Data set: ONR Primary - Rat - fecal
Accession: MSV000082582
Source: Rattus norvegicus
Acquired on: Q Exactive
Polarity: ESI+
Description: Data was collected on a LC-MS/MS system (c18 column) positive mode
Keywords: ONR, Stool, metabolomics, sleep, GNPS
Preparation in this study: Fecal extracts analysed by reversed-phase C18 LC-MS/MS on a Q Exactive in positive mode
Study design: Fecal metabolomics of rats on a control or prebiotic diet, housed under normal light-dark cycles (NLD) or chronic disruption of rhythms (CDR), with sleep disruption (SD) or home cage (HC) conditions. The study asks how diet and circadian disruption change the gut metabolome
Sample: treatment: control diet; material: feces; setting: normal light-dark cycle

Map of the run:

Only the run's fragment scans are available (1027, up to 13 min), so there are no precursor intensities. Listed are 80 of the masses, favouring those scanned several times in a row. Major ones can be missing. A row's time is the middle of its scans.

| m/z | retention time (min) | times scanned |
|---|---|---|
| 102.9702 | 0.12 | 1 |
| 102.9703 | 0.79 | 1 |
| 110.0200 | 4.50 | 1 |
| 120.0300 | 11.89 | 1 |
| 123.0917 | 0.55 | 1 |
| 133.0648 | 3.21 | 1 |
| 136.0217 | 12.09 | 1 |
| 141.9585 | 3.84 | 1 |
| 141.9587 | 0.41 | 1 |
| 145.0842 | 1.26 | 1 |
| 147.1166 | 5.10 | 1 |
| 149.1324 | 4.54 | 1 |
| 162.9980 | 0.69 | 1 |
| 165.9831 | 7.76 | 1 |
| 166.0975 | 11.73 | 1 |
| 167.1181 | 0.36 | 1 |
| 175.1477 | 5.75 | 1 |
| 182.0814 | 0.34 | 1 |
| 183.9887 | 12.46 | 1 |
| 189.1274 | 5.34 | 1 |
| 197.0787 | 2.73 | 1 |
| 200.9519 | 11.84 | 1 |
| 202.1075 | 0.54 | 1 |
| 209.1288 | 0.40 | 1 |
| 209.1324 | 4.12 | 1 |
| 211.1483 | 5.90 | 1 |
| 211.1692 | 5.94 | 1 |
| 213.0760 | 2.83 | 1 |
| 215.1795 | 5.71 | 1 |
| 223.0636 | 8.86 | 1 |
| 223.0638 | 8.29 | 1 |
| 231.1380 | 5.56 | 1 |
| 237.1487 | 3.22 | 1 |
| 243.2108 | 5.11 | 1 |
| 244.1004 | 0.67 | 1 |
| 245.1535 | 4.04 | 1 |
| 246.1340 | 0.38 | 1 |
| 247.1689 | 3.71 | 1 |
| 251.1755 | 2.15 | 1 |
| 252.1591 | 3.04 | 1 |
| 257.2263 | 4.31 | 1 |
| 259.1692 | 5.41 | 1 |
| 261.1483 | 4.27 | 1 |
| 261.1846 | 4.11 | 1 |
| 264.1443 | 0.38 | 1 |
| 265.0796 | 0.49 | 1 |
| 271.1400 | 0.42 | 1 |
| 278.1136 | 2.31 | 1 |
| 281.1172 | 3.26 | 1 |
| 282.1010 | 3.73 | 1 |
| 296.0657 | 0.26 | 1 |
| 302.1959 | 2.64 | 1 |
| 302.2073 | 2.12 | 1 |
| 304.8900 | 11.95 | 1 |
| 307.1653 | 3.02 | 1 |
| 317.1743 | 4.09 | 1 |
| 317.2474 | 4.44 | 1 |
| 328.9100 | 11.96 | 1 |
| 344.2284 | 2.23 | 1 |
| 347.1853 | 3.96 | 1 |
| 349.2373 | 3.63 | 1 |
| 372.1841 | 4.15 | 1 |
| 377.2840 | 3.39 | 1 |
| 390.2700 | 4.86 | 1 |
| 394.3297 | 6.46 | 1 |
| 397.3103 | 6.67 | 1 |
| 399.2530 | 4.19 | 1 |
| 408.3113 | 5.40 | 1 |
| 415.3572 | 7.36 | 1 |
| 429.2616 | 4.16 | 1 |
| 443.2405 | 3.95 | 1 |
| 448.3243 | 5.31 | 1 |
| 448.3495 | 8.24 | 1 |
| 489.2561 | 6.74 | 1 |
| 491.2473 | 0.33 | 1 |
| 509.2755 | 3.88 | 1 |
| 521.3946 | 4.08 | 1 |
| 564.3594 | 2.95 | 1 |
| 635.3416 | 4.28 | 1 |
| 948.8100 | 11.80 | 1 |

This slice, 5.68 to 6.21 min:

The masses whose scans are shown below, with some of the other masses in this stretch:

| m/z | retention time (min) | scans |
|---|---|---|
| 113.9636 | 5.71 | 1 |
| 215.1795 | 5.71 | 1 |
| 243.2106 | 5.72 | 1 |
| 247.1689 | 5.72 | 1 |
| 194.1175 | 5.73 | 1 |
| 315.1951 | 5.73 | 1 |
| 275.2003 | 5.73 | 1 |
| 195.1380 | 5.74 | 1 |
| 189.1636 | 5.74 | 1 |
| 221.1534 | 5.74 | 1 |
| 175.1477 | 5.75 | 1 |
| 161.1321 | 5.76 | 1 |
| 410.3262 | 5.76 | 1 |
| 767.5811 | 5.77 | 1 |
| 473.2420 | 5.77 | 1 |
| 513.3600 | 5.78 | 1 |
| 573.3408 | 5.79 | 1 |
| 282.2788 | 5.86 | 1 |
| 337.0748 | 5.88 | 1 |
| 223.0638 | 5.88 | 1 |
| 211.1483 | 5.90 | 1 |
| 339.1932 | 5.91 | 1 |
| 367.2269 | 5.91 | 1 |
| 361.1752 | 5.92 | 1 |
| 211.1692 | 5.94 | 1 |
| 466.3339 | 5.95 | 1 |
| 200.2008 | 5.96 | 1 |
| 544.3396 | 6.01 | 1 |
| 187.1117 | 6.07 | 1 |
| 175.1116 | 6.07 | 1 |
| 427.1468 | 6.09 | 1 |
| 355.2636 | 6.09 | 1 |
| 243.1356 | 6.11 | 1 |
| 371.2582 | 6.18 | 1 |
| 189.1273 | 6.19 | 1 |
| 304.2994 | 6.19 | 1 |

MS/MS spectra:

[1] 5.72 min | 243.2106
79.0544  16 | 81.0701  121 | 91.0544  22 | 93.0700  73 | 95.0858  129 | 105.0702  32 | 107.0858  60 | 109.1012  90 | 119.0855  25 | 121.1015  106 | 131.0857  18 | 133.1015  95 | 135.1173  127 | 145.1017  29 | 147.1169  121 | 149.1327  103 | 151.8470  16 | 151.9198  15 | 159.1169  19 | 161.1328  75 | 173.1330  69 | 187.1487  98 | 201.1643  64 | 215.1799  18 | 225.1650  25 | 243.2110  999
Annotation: The ion is C18H27+. (p = 1.00).
Annotated peaks:
  243.2110 = precursor
  215.1799 = C16H23+ loss of C2H4
  201.1643 = C15H21+ loss of C3H6
  187.1487 = C14H19+ loss of C4H8
  173.1330 = C13H17+ loss of C5H10
  161.1328 = C12H17+ loss of C6H10
  159.1169 = C12H15+ loss of C6H12
  149.1327 = C11H17+ loss of C7H10
  147.1169 = C11H15+ loss of C7H12
  145.1017 = C11H13+ loss of C7H14
  135.1173 = C10H15+ loss of C8H12
  133.1015 = C10H13+ loss of C8H14
  131.0857 = C10H11+ loss of C8H16
  121.1015 = C9H13+ loss of C9H14
  119.0855 = C9H11+ loss of C9H16
  109.1012 = C8H13+ loss of C10H14
  107.0858 = C8H11+ loss of C10H16
  105.0702 = C8H9+ loss of C10H18
  95.0858 = C7H11+ loss of C11H16
  93.0700 = C7H9+ loss of C11H18
  91.0544 = C7H7+ loss of C11H20
  81.0701 = C6H9+ loss of C12H18
  79.0544 = C6H7+ loss of C12H20

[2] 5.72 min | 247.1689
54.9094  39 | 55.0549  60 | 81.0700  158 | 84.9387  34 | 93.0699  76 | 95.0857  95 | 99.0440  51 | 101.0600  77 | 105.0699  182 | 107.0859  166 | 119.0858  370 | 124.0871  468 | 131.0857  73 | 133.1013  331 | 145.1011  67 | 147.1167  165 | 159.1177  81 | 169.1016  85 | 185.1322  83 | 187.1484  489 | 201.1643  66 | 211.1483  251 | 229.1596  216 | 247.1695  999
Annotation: The ion is C16H23O2+. (p = 1.00).
Annotated peaks:
  247.1695 = precursor
  229.1596 = C16H21O+ loss of H2O
  211.1483 = C16H19+ loss of 2 H2O
  201.1643 = C15H21+ loss of CH2O2
  187.1484 = C14H19+ loss of C2H4O2
  185.1322 = C14H17+ loss of C2H6O2
  169.1016 = C13H13+
  159.1177 = C12H15+ loss of C4H8O2
  147.1167 = C11H15+ loss of C5H8O2
  145.1011 = C11H13+ loss of C5H10O2
  133.1013 = C10H13+ loss of C6H10O2
  131.0857 = C10H11+ loss of C6H12O2
  119.0858 = C9H11+ loss of C7H12O2
  107.0859 = C8H11+ loss of C8H12O2
  105.0699 = C8H9+ loss of C8H14O2
  101.0600 = C5H9O2+ loss of C11H14
  99.0440 = C5H7O2+ loss of C11H16
  95.0857 = C7H11+ loss of C9H12O2
  93.0699 = C7H9+ loss of C9H14O2
  81.0700 = C6H9+ loss of C10H14O2
  55.0549 = C4H7+ loss of C12H16O2

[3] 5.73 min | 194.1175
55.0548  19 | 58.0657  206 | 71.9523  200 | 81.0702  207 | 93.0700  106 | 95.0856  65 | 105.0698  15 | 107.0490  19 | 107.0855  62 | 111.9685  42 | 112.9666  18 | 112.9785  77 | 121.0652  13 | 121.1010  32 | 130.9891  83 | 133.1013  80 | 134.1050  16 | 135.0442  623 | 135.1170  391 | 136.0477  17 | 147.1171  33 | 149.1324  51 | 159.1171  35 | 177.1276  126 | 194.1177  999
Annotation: The ion is C11H16NO2+. (p = 1.00).
Annotated peaks:
  194.1177 = precursor
  135.1170 = C10H15+ loss of CHNO2
  135.0442 = C8H7O2+ loss of C3H9N
  133.1013 = C10H13+ loss of CH3NO2
  121.1010 = C9H13+ loss of C2H3NO2
  107.0855 = C8H11+ loss of C3H5NO2
  95.0856 = C7H11+ loss of C4H5NO2
  93.0700 = C7H9+ loss of C4H7NO2
  81.0702 = C6H9+ loss of C5H7NO2
  58.0657 = C3H8N+ loss of C8H8O2

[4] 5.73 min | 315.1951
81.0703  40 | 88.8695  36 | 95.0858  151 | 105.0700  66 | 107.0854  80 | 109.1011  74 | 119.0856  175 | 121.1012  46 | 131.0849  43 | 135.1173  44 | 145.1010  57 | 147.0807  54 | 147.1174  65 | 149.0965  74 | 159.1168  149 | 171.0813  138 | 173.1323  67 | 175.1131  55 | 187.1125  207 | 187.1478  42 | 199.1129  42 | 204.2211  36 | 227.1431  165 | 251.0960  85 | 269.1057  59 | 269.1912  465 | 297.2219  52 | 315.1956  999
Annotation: The ion is C20H27O3+. (p = 0.99).
Annotated peaks:
  315.1956 = precursor
  269.1912 = C19H25O+ loss of CH2O2
  227.1431 = C16H19O+ loss of C4H8O2
  199.1129 = C14H15O+ loss of C6H12O2
  187.1478 = C14H19+ loss of C6H8O3
  187.1125 = C13H15O+ loss of C7H12O2
  173.1323 = C13H17+ loss of C7H10O3
  171.0813 = C12H11O+ loss of C8H16O2
  159.1168 = C12H15+ loss of C8H12O3
  149.0965 = C10H13O+ loss of C10H14O2
  147.1174 = C11H15+ loss of C9H12O3
  147.0807 = C10H11O+ loss of C10H16O2
  145.1010 = C11H13+ loss of C9H14O3
  135.1173 = C10H15+ loss of C10H12O3
  131.0849 = C10H11+ loss of C10H16O3
  121.1012 = C9H13+ loss of C11H14O3
  119.0856 = C9H11+ loss of C11H16O3
  109.1011 = C8H13+
  107.0854 = C8H11+
  105.0700 = C8H9+
  95.0858 = C7H11+
  81.0703 = C6H9+

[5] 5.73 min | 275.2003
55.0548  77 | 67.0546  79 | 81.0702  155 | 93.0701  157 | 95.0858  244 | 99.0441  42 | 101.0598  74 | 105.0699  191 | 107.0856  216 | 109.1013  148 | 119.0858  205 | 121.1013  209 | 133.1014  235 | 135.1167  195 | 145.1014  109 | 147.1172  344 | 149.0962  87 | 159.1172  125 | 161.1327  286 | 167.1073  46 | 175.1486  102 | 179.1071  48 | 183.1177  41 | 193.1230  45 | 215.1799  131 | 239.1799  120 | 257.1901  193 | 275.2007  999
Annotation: The ion is C18H27O2+. (p = 1.00). Likely class: Fatty Acyls.
Annotated peaks:
  275.2007 = precursor
  257.1901 = C18H25O+ loss of H2O
  239.1799 = C18H23+ loss of 2 H2O
  215.1799 = C16H23+ loss of C2H4O2
  193.1230 = C12H17O2+ loss of C6H10
  179.1071 = C11H15O2+ loss of C7H12
  175.1486 = C13H19+ loss of C5H8O2
  167.1073 = C10H15O2+ loss of C8H12
  161.1327 = C12H17+ loss of C6H10O2
  159.1172 = C12H15+ loss of C6H12O2
  149.0962 = C10H13O+ loss of C8H14O
  147.1172 = C11H15+ loss of C7H12O2
  145.1014 = C11H13+ loss of C7H14O2
  135.1167 = C10H15+ loss of C8H12O2
  133.1014 = C10H13+ loss of C8H14O2
  121.1013 = C9H13+ loss of C9H14O2
  119.0858 = C9H11+ loss of C9H16O2
  109.1013 = C8H13+ loss of C10H14O2
  107.0856 = C8H11+ loss of C10H16O2
  105.0699 = C8H9+ loss of C10H18O2
  101.0598 = C5H9O2+ loss of C13H18
  99.0441 = C5H7O2+ loss of C13H20
  95.0858 = C7H11+ loss of C11H16O2
  93.0701 = C7H9+ loss of C11H18O2
  81.0702 = C6H9+ loss of C12H18O2
  67.0546 = C5H7+
  55.0548 = C4H7+

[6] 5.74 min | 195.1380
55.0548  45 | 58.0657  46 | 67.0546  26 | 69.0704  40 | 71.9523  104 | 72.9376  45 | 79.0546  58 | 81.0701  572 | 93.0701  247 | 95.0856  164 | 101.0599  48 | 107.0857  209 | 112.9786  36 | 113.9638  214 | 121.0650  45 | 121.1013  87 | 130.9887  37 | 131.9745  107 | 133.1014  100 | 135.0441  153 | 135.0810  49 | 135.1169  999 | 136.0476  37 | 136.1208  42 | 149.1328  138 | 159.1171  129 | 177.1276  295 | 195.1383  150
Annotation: C12H19O2+; most likely C12H18O2 as [M+H]+. No structure assigned. (p = 0.96). Likely class: Lactones.
Annotated peaks:
  195.1383 = precursor
  177.1276 = C12H17O+ loss of H2O
  159.1171 = C12H15+ loss of 2 H2O
  149.1328 = C11H17+ loss of CH2O2
  135.1169 = C10H15+ loss of C2H4O2
  135.0810 = C9H11O+ loss of C3H8O
  133.1014 = C10H13+ loss of C2H6O2
  121.1013 = C9H13+ loss of C3H6O2
  121.0650 = C8H9O+ loss of C4H10O
  107.0857 = C8H11+ loss of C4H8O2
  101.0599 = C5H9O2+ loss of C7H10
  95.0856 = C7H11+ loss of C5H8O2
  93.0701 = C7H9+ loss of C5H10O2
  81.0701 = C6H9+ loss of C6H10O2
  79.0546 = C6H7+ loss of C6H12O2
  69.0704 = C5H9+ loss of C7H10O2
  55.0548 = C4H7+ loss of C8H12O2

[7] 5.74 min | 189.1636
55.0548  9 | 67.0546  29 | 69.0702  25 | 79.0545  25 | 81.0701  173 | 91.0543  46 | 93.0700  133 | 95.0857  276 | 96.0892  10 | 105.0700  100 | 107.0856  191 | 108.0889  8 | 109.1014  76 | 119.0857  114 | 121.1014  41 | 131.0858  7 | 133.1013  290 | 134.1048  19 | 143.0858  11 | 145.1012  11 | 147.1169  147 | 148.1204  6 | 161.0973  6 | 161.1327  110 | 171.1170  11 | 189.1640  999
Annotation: The ion is C14H21+. (p = 1.00).
Annotated peaks:
  189.1640 = precursor
  161.1327 = C12H17+ loss of C2H4
  147.1169 = C11H15+ loss of C3H6
  133.1013 = C10H13+ loss of C4H8
  121.1014 = C9H13+ loss of C5H8
  119.0857 = C9H11+ loss of C5H10
  109.1014 = C8H13+ loss of C6H8
  107.0856 = C8H11+ loss of C6H10
  105.0700 = C8H9+ loss of C6H12
  95.0857 = C7H11+ loss of C7H10
  93.0700 = C7H9+ loss of C7H12
  91.0543 = C7H7+ loss of C7H14
  81.0701 = C6H9+ loss of C8H12
  79.0545 = C6H7+ loss of C8H14
  69.0702 = C5H9+ loss of C9H12
  67.0546 = C5H7+ loss of C9H14

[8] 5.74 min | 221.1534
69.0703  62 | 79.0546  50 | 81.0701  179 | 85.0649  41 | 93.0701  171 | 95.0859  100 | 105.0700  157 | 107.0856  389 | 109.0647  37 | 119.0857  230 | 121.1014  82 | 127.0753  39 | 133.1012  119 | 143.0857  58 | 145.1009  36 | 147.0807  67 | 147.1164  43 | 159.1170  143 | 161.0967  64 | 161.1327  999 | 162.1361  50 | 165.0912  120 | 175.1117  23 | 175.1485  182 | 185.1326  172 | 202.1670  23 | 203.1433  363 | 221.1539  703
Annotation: The ion is C14H21O2+. (p = 1.00).
Annotated peaks:
  221.1539 = precursor
  203.1433 = C14H19O+ loss of H2O
  185.1326 = C14H17+ loss of 2 H2O
  175.1485 = C13H19+ loss of CH2O2
  165.0912 = C10H13O2+ loss of C4H8
  161.1327 = C12H17+ loss of C2H4O2
  161.0967 = C11H13O+ loss of C3H8O
  159.1170 = C12H15+ loss of C2H6O2
  147.1164 = C11H15+ loss of C3H6O2
  147.0807 = C10H11O+ loss of C4H10O
  143.0857 = C11H11+
  133.1012 = C10H13+ loss of C4H8O2
  121.1014 = C9H13+ loss of C5H8O2
  119.0857 = C9H11+ loss of C5H10O2
  107.0856 = C8H11+ loss of C6H10O2
  105.0700 = C8H9+ loss of C6H12O2
  95.0859 = C7H11+ loss of C7H10O2
  93.0701 = C7H9+ loss of C7H12O2
  85.0649 = C5H9O+ loss of C9H12O
  81.0701 = C6H9+ loss of C8H12O2
  79.0546 = C6H7+ loss of C8H14O2
  69.0703 = C5H9+ loss of C9H12O2

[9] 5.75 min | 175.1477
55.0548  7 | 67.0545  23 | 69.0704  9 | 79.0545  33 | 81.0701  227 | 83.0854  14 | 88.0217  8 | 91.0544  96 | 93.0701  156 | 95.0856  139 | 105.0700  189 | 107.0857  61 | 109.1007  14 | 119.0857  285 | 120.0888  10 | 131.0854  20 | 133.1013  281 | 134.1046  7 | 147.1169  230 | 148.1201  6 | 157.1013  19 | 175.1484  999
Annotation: The ion is C13H19+. (p = 1.00).
Annotated peaks:
  175.1484 = precursor
  147.1169 = C11H15+ loss of C2H4
  133.1013 = C10H13+ loss of C3H6
  131.0854 = C10H11+ loss of C3H8
  119.0857 = C9H11+ loss of C4H8
  109.1007 = C8H13+ loss of C5H6
  107.0857 = C8H11+ loss of C5H8
  105.0700 = C8H9+ loss of C5H10
  95.0856 = C7H11+ loss of C6H8
  93.0701 = C7H9+ loss of C6H10
  91.0544 = C7H7+ loss of C6H12
  83.0854 = C6H11+ loss of C7H8
  81.0701 = C6H9+ loss of C7H10
  79.0545 = C6H7+ loss of C7H12
  67.0545 = C5H7+ loss of C8H12

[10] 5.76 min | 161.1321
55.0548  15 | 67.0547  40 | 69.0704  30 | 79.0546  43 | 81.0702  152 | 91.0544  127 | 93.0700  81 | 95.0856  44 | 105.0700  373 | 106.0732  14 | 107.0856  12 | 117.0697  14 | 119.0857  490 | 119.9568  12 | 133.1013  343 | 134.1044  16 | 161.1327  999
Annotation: The ion is C12H17+. (p = 0.99).
Annotated peaks:
  161.1327 = precursor
  133.1013 = C10H13+ loss of C2H4
  119.0857 = C9H11+ loss of C3H6
  105.0700 = C8H9+ loss of C4H8
  95.0856 = C7H11+ loss of C5H6
  93.0700 = C7H9+ loss of C5H8
  91.0544 = C7H7+ loss of C5H10
  81.0702 = C6H9+ loss of C6H8
  79.0546 = C6H7+ loss of C6H10
  69.0704 = C5H9+ loss of C7H8
  67.0547 = C5H7+ loss of C7H10

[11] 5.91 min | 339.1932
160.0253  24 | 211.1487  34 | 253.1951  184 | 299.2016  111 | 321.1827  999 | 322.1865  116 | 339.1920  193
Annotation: C20H28NaO3+; most likely C20H28O3 as [M+Na]+. No structure assigned. (p = 0.92).
Annotated peaks:
  339.1920 = precursor
  321.1827 = C20H26NaO2+ loss of H2O
  299.2016 = C20H27O2+ loss of HNaO
  253.1951 = C19H25+ loss of CH3NaO3
Structure candidates for C20H28O3 [M+Na]+, most likely first:
  0.47 CC(C)(O)c1ccc2c(c1)CCC1C(C)(C(=O)O)CCCC21C
  0.10 CC(C)c1ccc2c(c1)C(O)CC1C(C)(C(=O)O)CCCC21C
  0.43 none of these

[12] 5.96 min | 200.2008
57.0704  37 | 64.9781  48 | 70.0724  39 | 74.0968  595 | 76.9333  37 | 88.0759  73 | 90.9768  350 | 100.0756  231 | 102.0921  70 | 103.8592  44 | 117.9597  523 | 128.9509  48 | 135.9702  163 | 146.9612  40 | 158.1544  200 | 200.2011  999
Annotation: C12H26NO+; most likely C12H25NO as [M+H]+. No structure assigned. (p = 0.97).
Annotated peaks:
  200.2011 = precursor
  158.1544 = C9H20NO+ loss of C3H6
  102.0921 = C5H12NO+ loss of C7H14
  100.0756 = C5H10NO+ loss of C7H16
  88.0759 = C4H10NO+ loss of C8H16
  74.0968 = C4H12N+ loss of C8H14O
  57.0704 = C4H9+ loss of C8H17NO
Structure candidates for C12H25NO [M+H]+, most likely first:
  0.34 N,N-diethyloctanamide, CCCCCCCC(=O)N(CC)CC
  0.08 N-methyl-N-propyloctanamide, CCCCCCCC(=O)N(C)CCC
  0.03 Dodecanamide, CCCCCCCCCCCC(N)=O
  0.55 none of these

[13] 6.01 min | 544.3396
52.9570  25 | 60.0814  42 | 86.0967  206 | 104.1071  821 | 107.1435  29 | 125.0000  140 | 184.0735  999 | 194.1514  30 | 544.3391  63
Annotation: LPC 20:4, C28H50NO7P, [M+H]+; lysophosphatidylcholine by its class-specific fragments.
Annotated peaks:
  544.3391 = precursor
  184.0735 = C5H15NO4P+
  125.0000 = C2H6O4P+
  104.1071 = C5H14NO+
  86.0967 = C5H12N+
  60.0814 = C3H10N+

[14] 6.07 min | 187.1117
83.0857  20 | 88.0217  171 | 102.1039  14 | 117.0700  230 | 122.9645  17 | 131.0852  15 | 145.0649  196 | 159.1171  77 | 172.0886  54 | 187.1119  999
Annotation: The ion is C13H15O+. (p = 0.99).
Annotated peaks:
  187.1119 = precursor
  172.0886 = C12H12O+•
  159.1171 = C12H15+ loss of CO
  145.0649 = C10H9O+ loss of C3H6
  131.0852 = C10H11+ loss of C3H4O
  117.0700 = C9H9+ loss of C4H6O
  83.0857 = C6H11+ loss of C7H4O

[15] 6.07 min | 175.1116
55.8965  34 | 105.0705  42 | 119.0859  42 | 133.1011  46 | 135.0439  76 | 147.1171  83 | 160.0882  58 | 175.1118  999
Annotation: The ion is C12H15O+. (p = 0.99).
Annotated peaks:
  175.1118 = precursor
  160.0882 = C11H12O+•
  147.1171 = C11H15+ loss of CO
  133.1011 = C10H13+ loss of C2H2O
  119.0859 = C9H11+ loss of C3H4O
  105.0705 = C8H9+ loss of C4H6O

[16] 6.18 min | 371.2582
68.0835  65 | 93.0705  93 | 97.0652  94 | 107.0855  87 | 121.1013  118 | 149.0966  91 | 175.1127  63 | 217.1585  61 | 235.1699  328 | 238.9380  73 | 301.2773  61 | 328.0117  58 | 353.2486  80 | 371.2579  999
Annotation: The ion is C24H35O3+. (p = 0.99). Likely class: Steroids and steroid derivatives.
Annotated peaks:
  371.2579 = precursor
  353.2486 = C24H33O2+ loss of H2O
  235.1699 = C15H23O2+ loss of C9H12O
  217.1585 = C15H21O+ loss of C9H14O2
  175.1127 = C12H15O+ loss of C12H20O2
  149.0966 = C10H13O+
  121.1013 = C9H13+
  107.0855 = C8H11+
  97.0652 = C6H9O+
  93.0705 = C7H9+

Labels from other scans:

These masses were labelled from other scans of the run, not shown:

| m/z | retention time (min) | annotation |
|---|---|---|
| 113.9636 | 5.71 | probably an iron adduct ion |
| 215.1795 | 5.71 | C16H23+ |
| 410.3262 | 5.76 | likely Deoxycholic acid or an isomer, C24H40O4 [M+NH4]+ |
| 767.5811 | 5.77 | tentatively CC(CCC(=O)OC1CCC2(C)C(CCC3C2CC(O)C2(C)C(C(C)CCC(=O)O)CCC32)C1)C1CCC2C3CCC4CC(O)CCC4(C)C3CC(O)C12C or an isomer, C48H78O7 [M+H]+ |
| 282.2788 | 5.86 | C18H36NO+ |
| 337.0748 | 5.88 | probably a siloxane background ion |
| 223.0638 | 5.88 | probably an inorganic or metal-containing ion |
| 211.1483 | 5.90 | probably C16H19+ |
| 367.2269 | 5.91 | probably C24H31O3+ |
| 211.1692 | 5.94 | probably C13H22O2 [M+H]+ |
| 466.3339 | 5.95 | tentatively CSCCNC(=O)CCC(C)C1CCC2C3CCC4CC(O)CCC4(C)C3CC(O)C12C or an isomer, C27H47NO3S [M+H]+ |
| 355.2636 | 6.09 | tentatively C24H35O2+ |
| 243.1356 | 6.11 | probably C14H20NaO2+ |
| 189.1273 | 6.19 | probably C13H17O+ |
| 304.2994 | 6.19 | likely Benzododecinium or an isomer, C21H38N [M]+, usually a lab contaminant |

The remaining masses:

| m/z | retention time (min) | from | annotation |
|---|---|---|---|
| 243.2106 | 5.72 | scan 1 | C18H27+ |
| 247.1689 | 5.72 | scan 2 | C16H23O2+ |
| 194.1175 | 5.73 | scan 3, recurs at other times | C11H16NO2+ (perhaps background, or a peak's tail) |
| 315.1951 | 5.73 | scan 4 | C20H27O3+ |
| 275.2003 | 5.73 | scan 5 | C18H27O2+ |
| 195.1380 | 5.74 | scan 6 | probably C12H18O2 [M+H]+ |
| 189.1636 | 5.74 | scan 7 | C14H21+ |
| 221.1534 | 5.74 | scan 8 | C14H21O2+ |
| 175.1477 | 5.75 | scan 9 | C13H19+ |
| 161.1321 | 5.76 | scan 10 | C12H17+ |
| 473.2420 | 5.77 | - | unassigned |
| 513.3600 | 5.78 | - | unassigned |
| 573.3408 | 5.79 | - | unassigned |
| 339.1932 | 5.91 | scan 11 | probably C20H28O3 [M+Na]+ |
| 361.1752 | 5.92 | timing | probably [M+2Na-H]+ of the molecule that gives 339.1932 (C20H28O3) |
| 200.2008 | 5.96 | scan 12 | probably C12H25NO [M+H]+ |
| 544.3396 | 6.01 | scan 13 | LPC 20:4, C28H50NO7P [M+H]+ |
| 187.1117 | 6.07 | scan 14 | C13H15O+ |
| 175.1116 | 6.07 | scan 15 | C12H15O+ |
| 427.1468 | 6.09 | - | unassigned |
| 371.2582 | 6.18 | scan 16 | C24H35O3+ |

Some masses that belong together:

- At 5.91 min, 2 masses probably come from one molecule, C20H28O3: 339.1932 [M+Na]+ and 361.1752 [M+2Na-H]+.